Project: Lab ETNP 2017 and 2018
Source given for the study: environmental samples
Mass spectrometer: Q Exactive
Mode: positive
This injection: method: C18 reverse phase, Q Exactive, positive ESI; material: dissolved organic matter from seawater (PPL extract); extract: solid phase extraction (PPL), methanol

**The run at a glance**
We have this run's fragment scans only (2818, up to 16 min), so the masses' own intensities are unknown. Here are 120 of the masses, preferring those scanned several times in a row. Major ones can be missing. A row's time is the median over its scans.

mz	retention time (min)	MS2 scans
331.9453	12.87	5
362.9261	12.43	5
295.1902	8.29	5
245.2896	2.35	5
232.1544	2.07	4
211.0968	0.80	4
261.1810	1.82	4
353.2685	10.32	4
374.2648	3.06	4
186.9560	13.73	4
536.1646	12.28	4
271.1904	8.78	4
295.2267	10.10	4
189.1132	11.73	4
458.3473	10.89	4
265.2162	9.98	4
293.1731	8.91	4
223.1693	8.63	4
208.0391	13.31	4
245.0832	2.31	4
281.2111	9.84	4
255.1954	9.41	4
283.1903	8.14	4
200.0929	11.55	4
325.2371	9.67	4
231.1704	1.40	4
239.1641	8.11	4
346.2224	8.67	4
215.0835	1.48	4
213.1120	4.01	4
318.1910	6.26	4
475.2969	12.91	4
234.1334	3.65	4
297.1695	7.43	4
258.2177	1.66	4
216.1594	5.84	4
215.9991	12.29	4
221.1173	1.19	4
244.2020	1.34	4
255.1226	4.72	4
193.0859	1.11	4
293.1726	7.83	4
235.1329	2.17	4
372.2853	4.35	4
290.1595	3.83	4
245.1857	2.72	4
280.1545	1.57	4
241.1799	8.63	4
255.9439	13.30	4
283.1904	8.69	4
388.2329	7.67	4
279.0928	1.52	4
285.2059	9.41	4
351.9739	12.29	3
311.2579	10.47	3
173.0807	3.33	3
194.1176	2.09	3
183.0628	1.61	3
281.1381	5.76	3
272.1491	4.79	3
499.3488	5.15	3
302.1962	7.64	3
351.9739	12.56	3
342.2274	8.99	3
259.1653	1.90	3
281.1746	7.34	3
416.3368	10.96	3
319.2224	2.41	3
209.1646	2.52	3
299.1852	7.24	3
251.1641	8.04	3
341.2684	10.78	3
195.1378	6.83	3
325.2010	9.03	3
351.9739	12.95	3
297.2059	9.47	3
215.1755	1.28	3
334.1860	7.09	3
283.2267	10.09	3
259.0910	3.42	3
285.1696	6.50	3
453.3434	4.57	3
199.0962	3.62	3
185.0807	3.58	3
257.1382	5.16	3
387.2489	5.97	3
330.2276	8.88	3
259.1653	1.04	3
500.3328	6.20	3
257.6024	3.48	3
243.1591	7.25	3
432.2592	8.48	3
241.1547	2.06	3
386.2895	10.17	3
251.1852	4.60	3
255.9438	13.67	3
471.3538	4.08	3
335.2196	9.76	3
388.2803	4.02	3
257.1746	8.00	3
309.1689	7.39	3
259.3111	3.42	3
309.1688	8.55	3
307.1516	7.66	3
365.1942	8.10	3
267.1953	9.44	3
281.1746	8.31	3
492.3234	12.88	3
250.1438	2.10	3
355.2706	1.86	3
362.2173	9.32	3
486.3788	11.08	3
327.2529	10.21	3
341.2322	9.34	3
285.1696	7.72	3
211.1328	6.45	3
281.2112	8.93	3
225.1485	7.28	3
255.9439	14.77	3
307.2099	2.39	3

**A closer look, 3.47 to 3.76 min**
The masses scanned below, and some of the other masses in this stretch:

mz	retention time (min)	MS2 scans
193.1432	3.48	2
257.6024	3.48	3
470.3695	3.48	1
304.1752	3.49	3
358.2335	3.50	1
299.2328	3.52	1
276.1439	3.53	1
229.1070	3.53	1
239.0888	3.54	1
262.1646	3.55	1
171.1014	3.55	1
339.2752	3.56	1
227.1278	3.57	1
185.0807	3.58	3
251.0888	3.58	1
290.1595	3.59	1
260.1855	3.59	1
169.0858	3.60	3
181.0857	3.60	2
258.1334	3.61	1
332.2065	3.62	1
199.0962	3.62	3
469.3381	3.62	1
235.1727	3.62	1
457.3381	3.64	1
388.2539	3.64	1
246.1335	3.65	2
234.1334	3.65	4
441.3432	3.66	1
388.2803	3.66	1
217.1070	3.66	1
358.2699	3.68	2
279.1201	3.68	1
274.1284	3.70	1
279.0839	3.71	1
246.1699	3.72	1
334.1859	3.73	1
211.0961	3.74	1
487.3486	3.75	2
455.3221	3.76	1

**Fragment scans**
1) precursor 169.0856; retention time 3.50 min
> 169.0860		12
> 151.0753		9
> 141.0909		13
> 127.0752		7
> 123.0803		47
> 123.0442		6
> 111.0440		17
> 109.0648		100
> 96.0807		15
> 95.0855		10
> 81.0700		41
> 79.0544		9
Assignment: The ion is C9H13O3+. Confidence 1.00.
Peak formulas, by exact mass: m/z 79.0544 C6H7+ (C3H6O3 lost); m/z 81.0700 C6H9+ (C3H4O3 lost); m/z 95.0855 C7H11+ (C2H2O3 lost); m/z 109.0648 C7H9O+ (C2H4O2 lost); m/z 111.0440 C6H7O2+ (C3H6O lost); m/z 123.0442 C7H7O2+ (C2H6O lost); m/z 127.0752 C7H11O2+ (C2H2O lost); m/z 141.0909 C8H13O2+ (CO lost); m/z 151.0753 C9H11O2+ (H2O lost); m/z 169.0860 C9H13O3+ (precursor)

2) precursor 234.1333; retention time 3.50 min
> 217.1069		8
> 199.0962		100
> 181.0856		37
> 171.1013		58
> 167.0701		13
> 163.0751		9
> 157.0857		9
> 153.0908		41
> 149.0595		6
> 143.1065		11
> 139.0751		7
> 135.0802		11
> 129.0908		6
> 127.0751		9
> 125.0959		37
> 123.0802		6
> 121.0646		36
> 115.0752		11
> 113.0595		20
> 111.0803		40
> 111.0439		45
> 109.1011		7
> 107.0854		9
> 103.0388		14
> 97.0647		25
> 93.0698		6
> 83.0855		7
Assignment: The ion is C10H20NO5+. Confidence 1.00.
Peak formulas, by exact mass: m/z 83.0855 C6H11+; m/z 93.0698 C7H9+; m/z 97.0647 C6H9O+; m/z 103.0388 C4H7O3+; m/z 107.0854 C8H11+; m/z 109.1011 C8H13+; m/z 111.0439 C6H7O2+; m/z 111.0803 C7H11O+; m/z 113.0595 C6H9O2+; m/z 115.0752 C6H11O2+; m/z 121.0646 C8H9O+; m/z 125.0959 C8H13O+; m/z 127.0751 C7H11O2+; m/z 129.0908 C7H13O2+; m/z 135.0802 C9H11O+; m/z 139.0751 C8H11O2+; m/z 143.1065 C8H15O2+ (C2H5NO3 lost); m/z 149.0595 C9H9O2+; m/z 153.0908 C9H13O2+; m/z 157.0857 C8H13O3+ (C2H7NO2 lost); m/z 163.0751 C10H11O2+; m/z 167.0701 C9H11O3+; m/z 171.1013 C9H15O3+ (CH5NO2 lost); m/z 181.0856 C10H13O3+ (2 H2O + NH3 lost); m/z 199.0962 C10H15O4+ (H2O + NH3 lost); m/z 217.1069 C10H17O5+ (NH3 lost)

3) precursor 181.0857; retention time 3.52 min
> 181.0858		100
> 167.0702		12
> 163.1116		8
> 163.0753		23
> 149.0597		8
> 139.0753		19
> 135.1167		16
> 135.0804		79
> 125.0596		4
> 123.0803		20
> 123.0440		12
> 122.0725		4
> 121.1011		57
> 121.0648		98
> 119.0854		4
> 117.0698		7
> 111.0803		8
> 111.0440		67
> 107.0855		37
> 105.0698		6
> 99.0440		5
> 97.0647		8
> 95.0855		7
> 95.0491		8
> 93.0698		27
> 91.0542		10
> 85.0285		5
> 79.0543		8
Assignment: The ion is C10H13O3+. Confidence 1.00.
Peak formulas, by exact mass: m/z 79.0543 C6H7+; m/z 85.0285 C4H5O2+ (C6H8O lost); m/z 91.0542 C7H7+ (C3H6O3 lost); m/z 93.0698 C7H9+ (C3H4O3 lost); m/z 95.0491 C6H7O+ (C4H6O2 lost); m/z 95.0855 C7H11+ (C3H2O3 lost); m/z 97.0647 C6H9O+ (C4H4O2 lost); m/z 99.0440 C5H7O2+ (C5H6O lost); m/z 105.0698 C8H9+ (C2H4O3 lost); m/z 107.0855 C8H11+ (C2H2O3 lost); m/z 111.0440 C6H7O2+ (C4H6O lost); m/z 111.0803 C7H11O+ (C3H2O2 lost); m/z 117.0698 C9H9+ (CH2O2 + H2O lost); m/z 119.0854 C9H11+ (CH2O3 lost); m/z 121.0648 C8H9O+ (C2H4O2 lost); m/z 123.0440 C7H7O2+ (C3H6O lost); m/z 125.0596 C7H9O2+ (C3H4O lost); m/z 135.0804 C9H11O+ (CH2O2 lost); m/z 139.0753 C8H11O2+ (C2H2O lost); m/z 149.0597 C9H9O2+ (CH4O lost); m/z 163.0753 C10H11O2+ (H2O lost); m/z 167.0702 C9H11O3+ (CH2 lost); m/z 181.0858 C10H13O3+ (precursor)

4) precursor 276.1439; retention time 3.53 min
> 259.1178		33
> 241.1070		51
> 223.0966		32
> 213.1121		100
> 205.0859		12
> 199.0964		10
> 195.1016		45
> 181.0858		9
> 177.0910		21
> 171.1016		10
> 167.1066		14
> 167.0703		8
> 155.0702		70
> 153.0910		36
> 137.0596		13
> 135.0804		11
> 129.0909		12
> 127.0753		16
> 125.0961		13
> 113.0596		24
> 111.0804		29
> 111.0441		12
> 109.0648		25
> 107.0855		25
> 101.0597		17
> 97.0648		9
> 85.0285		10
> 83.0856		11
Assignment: The ion is C12H22NO6+. Confidence 1.00.
Peak formulas, by exact mass: m/z 83.0856 C6H11+; m/z 85.0285 C4H5O2+; m/z 97.0648 C6H9O+; m/z 101.0597 C5H9O2+; m/z 107.0855 C8H11+; m/z 109.0648 C7H9O+; m/z 111.0441 C6H7O2+; m/z 111.0804 C7H11O+; m/z 113.0596 C6H9O2+; m/z 125.0961 C8H13O+; m/z 127.0753 C7H11O2+; m/z 129.0909 C7H13O2+; m/z 135.0804 C9H11O+; m/z 137.0596 C8H9O2+; m/z 153.0910 C9H13O2+; m/z 155.0702 C8H11O3+; m/z 167.0703 C9H11O3+; m/z 167.1066 C10H15O2+; m/z 171.1016 C9H15O3+; m/z 177.0910 C11H13O2+; m/z 181.0858 C10H13O3+; m/z 195.1016 C11H15O3+; m/z 199.0964 C10H15O4+ (C2H7NO2 lost); m/z 205.0859 C12H13O3+; m/z 213.1121 C11H17O4+ (CH5NO2 lost); m/z 223.0966 C12H15O4+ (2 H2O + NH3 lost); m/z 241.1070 C12H17O5+ (H2O + NH3 lost); m/z 259.1178 C12H19O6+ (NH3 lost)

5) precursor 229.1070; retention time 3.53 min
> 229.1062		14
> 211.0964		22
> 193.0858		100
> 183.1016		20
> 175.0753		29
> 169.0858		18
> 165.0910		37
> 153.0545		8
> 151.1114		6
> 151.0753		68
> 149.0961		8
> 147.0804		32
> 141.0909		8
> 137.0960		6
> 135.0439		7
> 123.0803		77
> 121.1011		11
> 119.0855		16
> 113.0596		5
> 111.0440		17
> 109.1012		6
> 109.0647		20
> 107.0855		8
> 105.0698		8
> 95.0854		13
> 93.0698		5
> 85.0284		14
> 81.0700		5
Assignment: The ion is C11H17O5+. Confidence 1.00.
Peak formulas, by exact mass: m/z 81.0700 C6H9+; m/z 85.0284 C4H5O2+; m/z 93.0698 C7H9+; m/z 95.0854 C7H11+; m/z 105.0698 C8H9+; m/z 107.0855 C8H11+; m/z 109.0647 C7H9O+; m/z 109.1012 C8H13+; m/z 111.0440 C6H7O2+; m/z 113.0596 C6H9O2+; m/z 119.0855 C9H11+; m/z 135.0439 C8H7O2+; m/z 141.0909 C8H13O2+ (C3H4O3 lost); m/z 147.0804 C10H11O+; m/z 149.0961 C10H13O+ (CH4O4 lost); m/z 151.0753 C9H11O2+ (C2H6O3 lost); m/z 151.1114 C10H15O+ (CH2O4 lost); m/z 153.0545 C8H9O3+ (C3H8O2 lost); m/z 165.0910 C10H13O2+ (CH2O2 + H2O lost); m/z 169.0858 C9H13O3+ (C2H4O2 lost); m/z 175.0753 C11H11O2+ (3 H2O lost); m/z 183.1016 C10H15O3+ (CH2O2 lost); m/z 193.0858 C11H13O3+ (2 H2O lost); m/z 211.0964 C11H15O4+ (H2O lost); m/z 229.1062 C11H17O5+ (precursor)

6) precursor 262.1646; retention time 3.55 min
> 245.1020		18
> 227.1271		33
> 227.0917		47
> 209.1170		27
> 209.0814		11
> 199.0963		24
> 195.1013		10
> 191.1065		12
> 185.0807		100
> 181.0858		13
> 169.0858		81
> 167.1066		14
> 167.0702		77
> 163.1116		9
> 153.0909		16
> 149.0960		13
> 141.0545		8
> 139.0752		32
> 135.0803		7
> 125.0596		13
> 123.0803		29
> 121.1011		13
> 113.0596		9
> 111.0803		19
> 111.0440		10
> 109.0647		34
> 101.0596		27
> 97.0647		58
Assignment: Ion C12H24NO5+, likely [M+NH4]+ of C12H20O5; structure open. Confidence 0.81.
Peak formulas, by exact mass: m/z 97.0647 C6H9O+; m/z 101.0596 C5H9O2+; m/z 109.0647 C7H9O+; m/z 111.0440 C6H7O2+; m/z 111.0803 C7H11O+; m/z 113.0596 C6H9O2+; m/z 125.0596 C7H9O2+; m/z 135.0803 C9H11O+; m/z 139.0752 C8H11O2+; m/z 141.0545 C7H9O3+; m/z 149.0960 C10H13O+; m/z 153.0909 C9H13O2+; m/z 163.1116 C11H15O+; m/z 167.0702 C9H11O3+; m/z 167.1066 C10H15O2+; m/z 169.0858 C9H13O3+; m/z 181.0858 C10H13O3+; m/z 185.0807 C9H13O4+; m/z 191.1065 C12H15O2+; m/z 195.1013 C11H15O3+; m/z 199.0963 C10H15O4+; m/z 209.1170 C12H17O3+ (2 H2O + NH3 lost); m/z 227.1271 C12H19O4+ (H2O + NH3 lost)

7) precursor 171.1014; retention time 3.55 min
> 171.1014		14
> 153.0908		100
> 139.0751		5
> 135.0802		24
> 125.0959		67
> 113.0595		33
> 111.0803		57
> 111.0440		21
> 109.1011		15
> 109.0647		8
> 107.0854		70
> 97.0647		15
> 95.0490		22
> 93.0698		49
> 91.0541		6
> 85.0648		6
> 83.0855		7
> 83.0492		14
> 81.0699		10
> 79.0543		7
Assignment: The ion is C9H15O3+. Confidence 1.00.
Peak formulas, by exact mass: m/z 79.0543 C6H7+ (C3H8O3 lost); m/z 81.0699 C6H9+ (C3H6O3 lost); m/z 83.0492 C5H7O+ (C4H8O2 lost); m/z 83.0855 C6H11+ (C3H4O3 lost); m/z 85.0648 C5H9O+ (C4H6O2 lost); m/z 91.0541 C7H7+; m/z 93.0698 C7H9+ (C2H6O3 lost); m/z 95.0490 C6H7O+ (C3H8O2 lost); m/z 97.0647 C6H9O+ (C3H6O2 lost); m/z 107.0854 C8H11+ (CH2O2 + H2O lost); m/z 109.0647 C7H9O+ (C2H6O2 lost); m/z 109.1011 C8H13+ (CH2O3 lost); m/z 111.0440 C6H7O2+ (C3H8O lost); m/z 111.0803 C7H11O+ (C2H4O2 lost); m/z 113.0595 C6H9O2+ (C3H6O lost); m/z 125.0959 C8H13O+ (CH2O2 lost); m/z 135.0802 C9H11O+ (2 H2O lost); m/z 139.0751 C8H11O2+ (CH4O lost); m/z 153.0908 C9H13O2+ (H2O lost); m/z 171.1014 C9H15O3+ (precursor)

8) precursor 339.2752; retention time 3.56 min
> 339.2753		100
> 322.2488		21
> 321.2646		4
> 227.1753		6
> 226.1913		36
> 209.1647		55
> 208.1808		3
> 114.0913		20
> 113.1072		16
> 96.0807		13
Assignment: Best ion formula, uncertain: C18H35N4O2+. Confidence 0.89.
Peak formulas, by exact mass: m/z 96.0807 C6H10N+; m/z 113.1072 C6H13N2+; m/z 114.0913 C6H12NO+; m/z 208.1808 C12H22N3+; m/z 209.1647 C12H21N2O+; m/z 226.1913 C12H24N3O+; m/z 227.1753 C12H23N2O2+; m/z 321.2646 C18H33N4O+ (H2O lost); m/z 322.2488 C18H32N3O2+ (NH3 lost); m/z 339.2753 C18H35N4O2+ (precursor)

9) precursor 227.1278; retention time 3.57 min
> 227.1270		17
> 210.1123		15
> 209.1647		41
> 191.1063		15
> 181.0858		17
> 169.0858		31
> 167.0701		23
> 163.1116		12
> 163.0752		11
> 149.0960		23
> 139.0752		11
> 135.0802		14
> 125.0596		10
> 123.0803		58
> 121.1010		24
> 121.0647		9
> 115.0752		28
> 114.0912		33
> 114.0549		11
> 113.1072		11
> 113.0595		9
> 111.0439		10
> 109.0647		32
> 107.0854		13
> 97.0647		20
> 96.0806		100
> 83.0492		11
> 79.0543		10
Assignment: Best ion formula, uncertain: C12H19O4+. Another ion of the same compound would help confirm this. Confidence 0.71.
Peak formulas, by exact mass: m/z 79.0543 C6H7+; m/z 83.0492 C5H7O+; m/z 97.0647 C6H9O+; m/z 107.0854 C8H11+; m/z 109.0647 C7H9O+; m/z 111.0439 C6H7O2+; m/z 113.0595 C6H9O2+; m/z 115.0752 C6H11O2+; m/z 121.0647 C8H9O+; m/z 125.0596 C7H9O2+; m/z 135.0802 C9H11O+ (C3H8O3 lost); m/z 139.0752 C8H11O2+ (C4H8O2 lost); m/z 149.0960 C10H13O+ (C2H6O3 lost); m/z 163.0752 C10H11O2+; m/z 163.1116 C11H15O+ (CH2O2 + H2O lost); m/z 167.0701 C9H11O3+ (C3H8O lost); m/z 169.0858 C9H13O3+ (C3H6O lost); m/z 181.0858 C10H13O3+ (C2H6O lost); m/z 191.1063 C12H15O2+ (2 H2O lost); m/z 227.1270 C12H19O4+ (precursor)

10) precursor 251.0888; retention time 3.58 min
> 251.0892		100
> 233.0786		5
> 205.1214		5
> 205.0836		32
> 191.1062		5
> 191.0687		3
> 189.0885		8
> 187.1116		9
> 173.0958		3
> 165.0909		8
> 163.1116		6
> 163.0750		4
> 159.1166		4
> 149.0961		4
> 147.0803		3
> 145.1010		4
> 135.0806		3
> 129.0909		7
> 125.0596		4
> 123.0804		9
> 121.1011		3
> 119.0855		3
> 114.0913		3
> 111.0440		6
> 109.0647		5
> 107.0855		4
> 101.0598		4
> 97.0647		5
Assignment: Best ion formula, uncertain: C11H16NaO5+. Confidence 0.66.
Peak formulas, by exact mass: m/z 97.0647 C6H9O+; m/z 101.0598 C5H9O2+; m/z 107.0855 C8H11+; m/z 109.0647 C7H9O+; m/z 111.0440 C6H7O2+; m/z 119.0855 C9H11+; m/z 125.0596 C7H9O2+; m/z 129.0909 C7H13O2+; m/z 135.0806 C9H11O+; m/z 147.0803 C10H11O+; m/z 149.0961 C10H13O+; m/z 163.0750 C10H11O2+; m/z 165.0909 C10H13O2+ (CH3NaO3 lost); m/z 189.0885 C10H14NaO2+ (CH2O3 lost); m/z 191.0687 C9H12NaO3+ (C2H4O2 lost); m/z 205.0836 C10H14NaO3+ (CH2O2 lost); m/z 233.0786 C11H14NaO4+ (H2O lost); m/z 251.0892 C11H16NaO5+ (precursor)

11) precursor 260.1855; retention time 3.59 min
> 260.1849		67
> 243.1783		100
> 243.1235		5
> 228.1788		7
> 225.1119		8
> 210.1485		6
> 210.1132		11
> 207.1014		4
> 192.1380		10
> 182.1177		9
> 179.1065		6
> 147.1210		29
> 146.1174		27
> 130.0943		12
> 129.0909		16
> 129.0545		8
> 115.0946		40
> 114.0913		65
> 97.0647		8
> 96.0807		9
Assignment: Best ion formula, uncertain: C13H26NO4+.

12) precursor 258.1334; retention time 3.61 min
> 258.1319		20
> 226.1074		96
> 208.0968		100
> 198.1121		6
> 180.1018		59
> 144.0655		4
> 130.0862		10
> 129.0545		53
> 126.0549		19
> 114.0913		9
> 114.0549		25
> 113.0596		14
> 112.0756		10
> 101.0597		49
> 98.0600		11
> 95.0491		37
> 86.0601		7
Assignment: The ion is C12H20NO5+. Confidence 1.00.
Peak formulas, by exact mass: m/z 86.0601 C4H8NO+; m/z 95.0491 C6H7O+; m/z 98.0600 C5H8NO+; m/z 101.0597 C5H9O2+; m/z 112.0756 C6H10NO+; m/z 113.0596 C6H9O2+; m/z 114.0549 C5H8NO2+; m/z 114.0913 C6H12NO+; m/z 126.0549 C6H8NO2+; m/z 129.0545 C6H9O3+; m/z 130.0862 C6H12NO2+; m/z 144.0655 C6H10NO3+; m/z 180.1018 C10H14NO2+ (C2H6O3 lost); m/z 198.1121 C10H16NO3+ (C2H4O2 lost); m/z 208.0968 C11H14NO3+; m/z 226.1074 C11H16NO4+ (CH4O lost); m/z 258.1319 C12H20NO5+ (precursor)

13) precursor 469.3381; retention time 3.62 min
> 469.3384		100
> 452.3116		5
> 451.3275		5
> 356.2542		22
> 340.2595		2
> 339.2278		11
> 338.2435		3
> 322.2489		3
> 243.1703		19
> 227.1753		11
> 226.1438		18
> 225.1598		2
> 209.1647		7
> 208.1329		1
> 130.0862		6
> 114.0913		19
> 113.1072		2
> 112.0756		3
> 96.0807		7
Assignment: The ion is C24H45N4O5+. Confidence 0.99.
Peak formulas, by exact mass: m/z 96.0807 C6H10N+; m/z 112.0756 C6H10NO+; m/z 113.1072 C6H13N2+; m/z 114.0913 C6H12NO+; m/z 130.0862 C6H12NO2+; m/z 208.1329 C12H18NO2+; m/z 209.1647 C12H21N2O+; m/z 225.1598 C12H21N2O2+; m/z 226.1438 C12H20NO3+; m/z 227.1753 C12H23N2O2+; m/z 243.1703 C12H23N2O3+; m/z 322.2489 C18H32N3O2+; m/z 338.2435 C18H32N3O3+; m/z 339.2278 C18H31N2O4+; m/z 340.2595 C18H34N3O3+; m/z 356.2542 C18H34N3O4+; m/z 451.3275 C24H43N4O4+ (H2O lost); m/z 452.3116 C24H42N3O5+ (NH3 lost); m/z 469.3384 C24H45N4O5+ (precursor)

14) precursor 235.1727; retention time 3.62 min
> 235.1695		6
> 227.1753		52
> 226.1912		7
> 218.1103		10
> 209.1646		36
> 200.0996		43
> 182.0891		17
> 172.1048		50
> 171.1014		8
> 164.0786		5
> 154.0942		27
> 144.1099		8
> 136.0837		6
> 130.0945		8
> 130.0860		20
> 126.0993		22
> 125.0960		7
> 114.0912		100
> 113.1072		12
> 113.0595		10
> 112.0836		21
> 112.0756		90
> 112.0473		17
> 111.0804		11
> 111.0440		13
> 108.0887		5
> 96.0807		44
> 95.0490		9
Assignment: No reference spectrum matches. No formula scored well.

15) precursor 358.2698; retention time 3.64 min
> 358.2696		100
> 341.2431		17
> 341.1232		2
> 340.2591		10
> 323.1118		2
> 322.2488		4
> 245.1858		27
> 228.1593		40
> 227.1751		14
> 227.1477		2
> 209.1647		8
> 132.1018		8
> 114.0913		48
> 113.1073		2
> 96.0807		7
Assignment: [M+H]+ of C18H35N3O4, probably 6-[6-(6-aminohexanoylamino)hexanoylamino]hexanoic acid, NCCCCCC(=O)NCCCCCC(=O)NCCCCCC(=O)O. Confidence 0.71.
Possible structures for C18H35N3O4 [M+H]+ (probability): 6-[6-(6-aminohexanoylamino)hexanoylamino]hexanoic acid, NCCCCCC(=O)NCCCCCC(=O)NCCCCCC(=O)O: 0.71; something else: 0.29
Peak formulas, by exact mass: m/z 96.0807 C6H10N+; m/z 113.1073 C6H13N2+; m/z 114.0913 C6H12NO+ (*C(=O)CCCCCN); m/z 132.1018 C6H14NO2+ (*NCCCCCC(=O)O); m/z 209.1647 C12H21N2O+; m/z 227.1751 C12H23N2O2+ (*C(=O)CCCCCNC(=O)CCCCCN); m/z 228.1593 C12H22NO3+ (*CCCCCC(=O)NCCCCCC(=O)O); m/z 245.1858 C12H25N2O3+ (*NCCCCCC(=O)NCCCCCC(=O)O); m/z 322.2488 C18H32N3O2+ (2 H2O lost); m/z 340.2591 C18H34N3O3+ (H2O lost); m/z 341.2431 C18H33N2O4+ (NH3 lost); m/z 358.2696 C18H36N3O4+ (precursor)

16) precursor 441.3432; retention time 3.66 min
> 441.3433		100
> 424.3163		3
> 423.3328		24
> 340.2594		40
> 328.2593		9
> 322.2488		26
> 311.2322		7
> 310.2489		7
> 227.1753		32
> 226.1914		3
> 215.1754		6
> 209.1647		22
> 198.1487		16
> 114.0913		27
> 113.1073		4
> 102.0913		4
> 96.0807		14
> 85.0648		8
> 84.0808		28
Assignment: Ion C23H45N4O4+, likely [M+H]+ of C23H44N4O4; structure open. Confidence 0.97.
Peak formulas, by exact mass: m/z 84.0808 C5H10N+; m/z 85.0648 C5H9O+; m/z 96.0807 C6H10N+; m/z 102.0913 C5H12NO+; m/z 113.1073 C6H13N2+; m/z 114.0913 C6H12NO+; m/z 198.1487 C11H20NO2+; m/z 209.1647 C12H21N2O+; m/z 215.1754 C11H23N2O2+; m/z 226.1914 C12H24N3O+; m/z 227.1753 C12H23N2O2+; m/z 310.2489 C17H32N3O2+; m/z 311.2322 C17H31N2O3+; m/z 322.2488 C18H32N3O2+; m/z 328.2593 C17H34N3O3+; m/z 340.2594 C18H34N3O3+; m/z 423.3328 C23H43N4O3+ (H2O lost); m/z 424.3163 C23H42N3O4+ (NH3 lost); m/z 441.3433 C23H45N4O4+ (precursor)

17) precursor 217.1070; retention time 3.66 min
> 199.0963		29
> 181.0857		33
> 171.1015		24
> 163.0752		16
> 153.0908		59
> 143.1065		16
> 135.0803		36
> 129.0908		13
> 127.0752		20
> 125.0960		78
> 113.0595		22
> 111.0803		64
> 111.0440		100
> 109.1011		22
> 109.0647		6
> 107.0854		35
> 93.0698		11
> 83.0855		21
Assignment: The ion is C10H17O5+. Confidence 1.00.
Peak formulas, by exact mass: m/z 83.0855 C6H11+; m/z 93.0698 C7H9+; m/z 107.0854 C8H11+; m/z 109.0647 C7H9O+; m/z 109.1011 C8H13+; m/z 111.0440 C6H7O2+; m/z 111.0803 C7H11O+; m/z 113.0595 C6H9O2+; m/z 125.0960 C8H13O+ (C2H4O4 lost); m/z 127.0752 C7H11O2+ (C3H6O3 lost); m/z 129.0908 C7H13O2+ (C3H4O3 lost); m/z 135.0803 C9H11O+; m/z 143.1065 C8H15O2+ (C2H2O3 lost); m/z 153.0908 C9H13O2+ (CH2O2 + H2O lost); m/z 163.0752 C10H11O2+ (3 H2O lost); m/z 171.1015 C9H15O3+ (CH2O2 lost); m/z 181.0857 C10H13O3+ (2 H2O lost); m/z 199.0963 C10H15O4+ (H2O lost)

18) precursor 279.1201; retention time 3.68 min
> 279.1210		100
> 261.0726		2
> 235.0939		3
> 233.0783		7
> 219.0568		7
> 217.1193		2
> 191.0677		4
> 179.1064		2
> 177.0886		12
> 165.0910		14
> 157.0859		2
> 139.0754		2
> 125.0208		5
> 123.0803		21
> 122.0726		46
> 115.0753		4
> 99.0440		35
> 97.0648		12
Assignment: The ion is C13H20NaO5+. Another ion of the same compound would help confirm this. Confidence 0.93.
Peak formulas, by exact mass: m/z 97.0648 C6H9O+; m/z 99.0440 C5H7O2+; m/z 115.0753 C6H11O2+; m/z 122.0726 C8H10O+•; m/z 125.0208 C4H6NaO3+; m/z 139.0754 C8H11O2+; m/z 157.0859 C8H13O3+; m/z 165.0910 C10H13O2+; m/z 177.0886 C9H14NaO2+; m/z 179.1064 C11H15O2+; m/z 191.0677 C9H12NaO3+ (C4H8O2 lost); m/z 217.1193 C12H18NaO2+ (CH2O3 lost); m/z 233.0783 C11H14NaO4+ (C2H6O lost); m/z 235.0939 C11H16NaO4+ (C2H4O lost); m/z 279.1210 C13H20NaO5+ (precursor)

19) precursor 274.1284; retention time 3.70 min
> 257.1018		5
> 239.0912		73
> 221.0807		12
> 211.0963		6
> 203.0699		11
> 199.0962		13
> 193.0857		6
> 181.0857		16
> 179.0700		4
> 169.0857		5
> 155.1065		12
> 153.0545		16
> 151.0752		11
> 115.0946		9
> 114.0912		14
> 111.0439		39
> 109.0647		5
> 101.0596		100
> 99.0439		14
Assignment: The ion is C12H20NO6+. Confidence 0.99.
Peak formulas, by exact mass: m/z 99.0439 C5H7O2+; m/z 101.0596 C5H9O2+; m/z 109.0647 C7H9O+; m/z 111.0439 C6H7O2+; m/z 151.0752 C9H11O2+; m/z 153.0545 C8H9O3+; m/z 155.1065 C9H15O2+; m/z 169.0857 C9H13O3+; m/z 179.0700 C10H11O3+; m/z 181.0857 C10H13O3+ (C2H7NO3 lost); m/z 193.0857 C11H13O3+; m/z 199.0962 C10H15O4+ (C2H5NO2 lost); m/z 203.0699 C12H11O3+; m/z 211.0963 C11H15O4+ (CH5NO2 lost); m/z 221.0807 C12H13O4+ (2 H2O + NH3 lost); m/z 239.0912 C12H15O5+ (H2O + NH3 lost); m/z 257.1018 C12H17O6+ (NH3 lost)

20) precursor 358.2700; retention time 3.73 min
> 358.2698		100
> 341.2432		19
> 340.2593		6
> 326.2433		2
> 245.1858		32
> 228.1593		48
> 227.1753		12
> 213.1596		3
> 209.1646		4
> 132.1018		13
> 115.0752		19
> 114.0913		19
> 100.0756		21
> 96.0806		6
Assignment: Tentatively 6-[6-(6-aminohexanoylamino)hexanoylamino]hexanoic acid, NCCCCCC(=O)NCCCCCC(=O)NCCCCCC(=O)O (C18H35N3O4, [M+H]+). Confidence 0.69.
Possible structures for C18H35N3O4 [M+H]+ (probability): 6-[6-(6-aminohexanoylamino)hexanoylamino]hexanoic acid, NCCCCCC(=O)NCCCCCC(=O)NCCCCCC(=O)O: 0.69; something else: 0.31
Peak formulas, by exact mass: m/z 96.0806 C6H10N+; m/z 100.0756 C5H10NO+; m/z 114.0913 C6H12NO+; m/z 115.0752 C6H11O2+; m/z 132.1018 C6H14NO2+; m/z 209.1646 C12H21N2O+; m/z 213.1596 C11H21N2O2+; m/z 227.1753 C12H23N2O2+; m/z 228.1593 C12H22NO3+; m/z 245.1858 C12H25N2O3+; m/z 326.2433 C17H32N3O3+ (CH4O lost); m/z 340.2593 C18H34N3O3+ (H2O lost); m/z 341.2432 C18H33N2O4+ (NH3 lost); m/z 358.2698 C18H36N3O4+ (precursor)

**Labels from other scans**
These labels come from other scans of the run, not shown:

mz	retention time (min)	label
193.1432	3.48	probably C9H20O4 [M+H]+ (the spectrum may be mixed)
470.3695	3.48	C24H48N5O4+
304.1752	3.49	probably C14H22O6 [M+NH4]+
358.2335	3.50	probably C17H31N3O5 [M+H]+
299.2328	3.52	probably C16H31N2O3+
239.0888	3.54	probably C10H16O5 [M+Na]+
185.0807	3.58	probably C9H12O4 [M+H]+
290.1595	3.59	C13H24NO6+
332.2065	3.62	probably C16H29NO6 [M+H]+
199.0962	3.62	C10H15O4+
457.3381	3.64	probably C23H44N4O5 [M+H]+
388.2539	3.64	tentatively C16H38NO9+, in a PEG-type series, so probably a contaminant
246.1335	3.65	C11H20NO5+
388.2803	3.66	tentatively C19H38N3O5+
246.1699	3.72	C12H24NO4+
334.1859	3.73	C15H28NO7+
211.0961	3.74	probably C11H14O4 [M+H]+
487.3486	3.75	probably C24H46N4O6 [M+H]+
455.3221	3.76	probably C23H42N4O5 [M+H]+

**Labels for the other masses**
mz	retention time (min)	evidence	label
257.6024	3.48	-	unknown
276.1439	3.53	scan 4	C12H22NO6+
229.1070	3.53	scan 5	C11H17O5+
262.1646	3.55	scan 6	probably C12H20O5 [M+NH4]+
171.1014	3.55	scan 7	C9H15O3+
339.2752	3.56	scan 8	tentatively C18H35N4O2+
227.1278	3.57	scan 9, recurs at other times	tentatively C12H19O4+ (perhaps background, or a peak's tail)
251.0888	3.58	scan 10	tentatively C11H16NaO5+
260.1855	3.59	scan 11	tentatively C13H26NO4+
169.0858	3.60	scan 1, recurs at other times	C9H13O3+ (perhaps background, or a peak's tail)
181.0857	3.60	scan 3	C10H13O3+
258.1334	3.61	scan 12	C12H20NO5+
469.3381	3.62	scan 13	C24H45N4O5+
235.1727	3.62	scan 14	unknown
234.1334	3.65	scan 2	C10H20NO5+
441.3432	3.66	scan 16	probably C23H44N4O4 [M+H]+
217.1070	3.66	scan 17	C10H17O5+
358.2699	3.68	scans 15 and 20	likely 6-[6-(6-aminohexanoylamino)hexanoylamino]hexanoic acid, C18H35N3O4 [M+H]+, usually a lab contaminant
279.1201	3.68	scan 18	probably C13H20NaO5+
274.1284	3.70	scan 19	C12H20NO6+
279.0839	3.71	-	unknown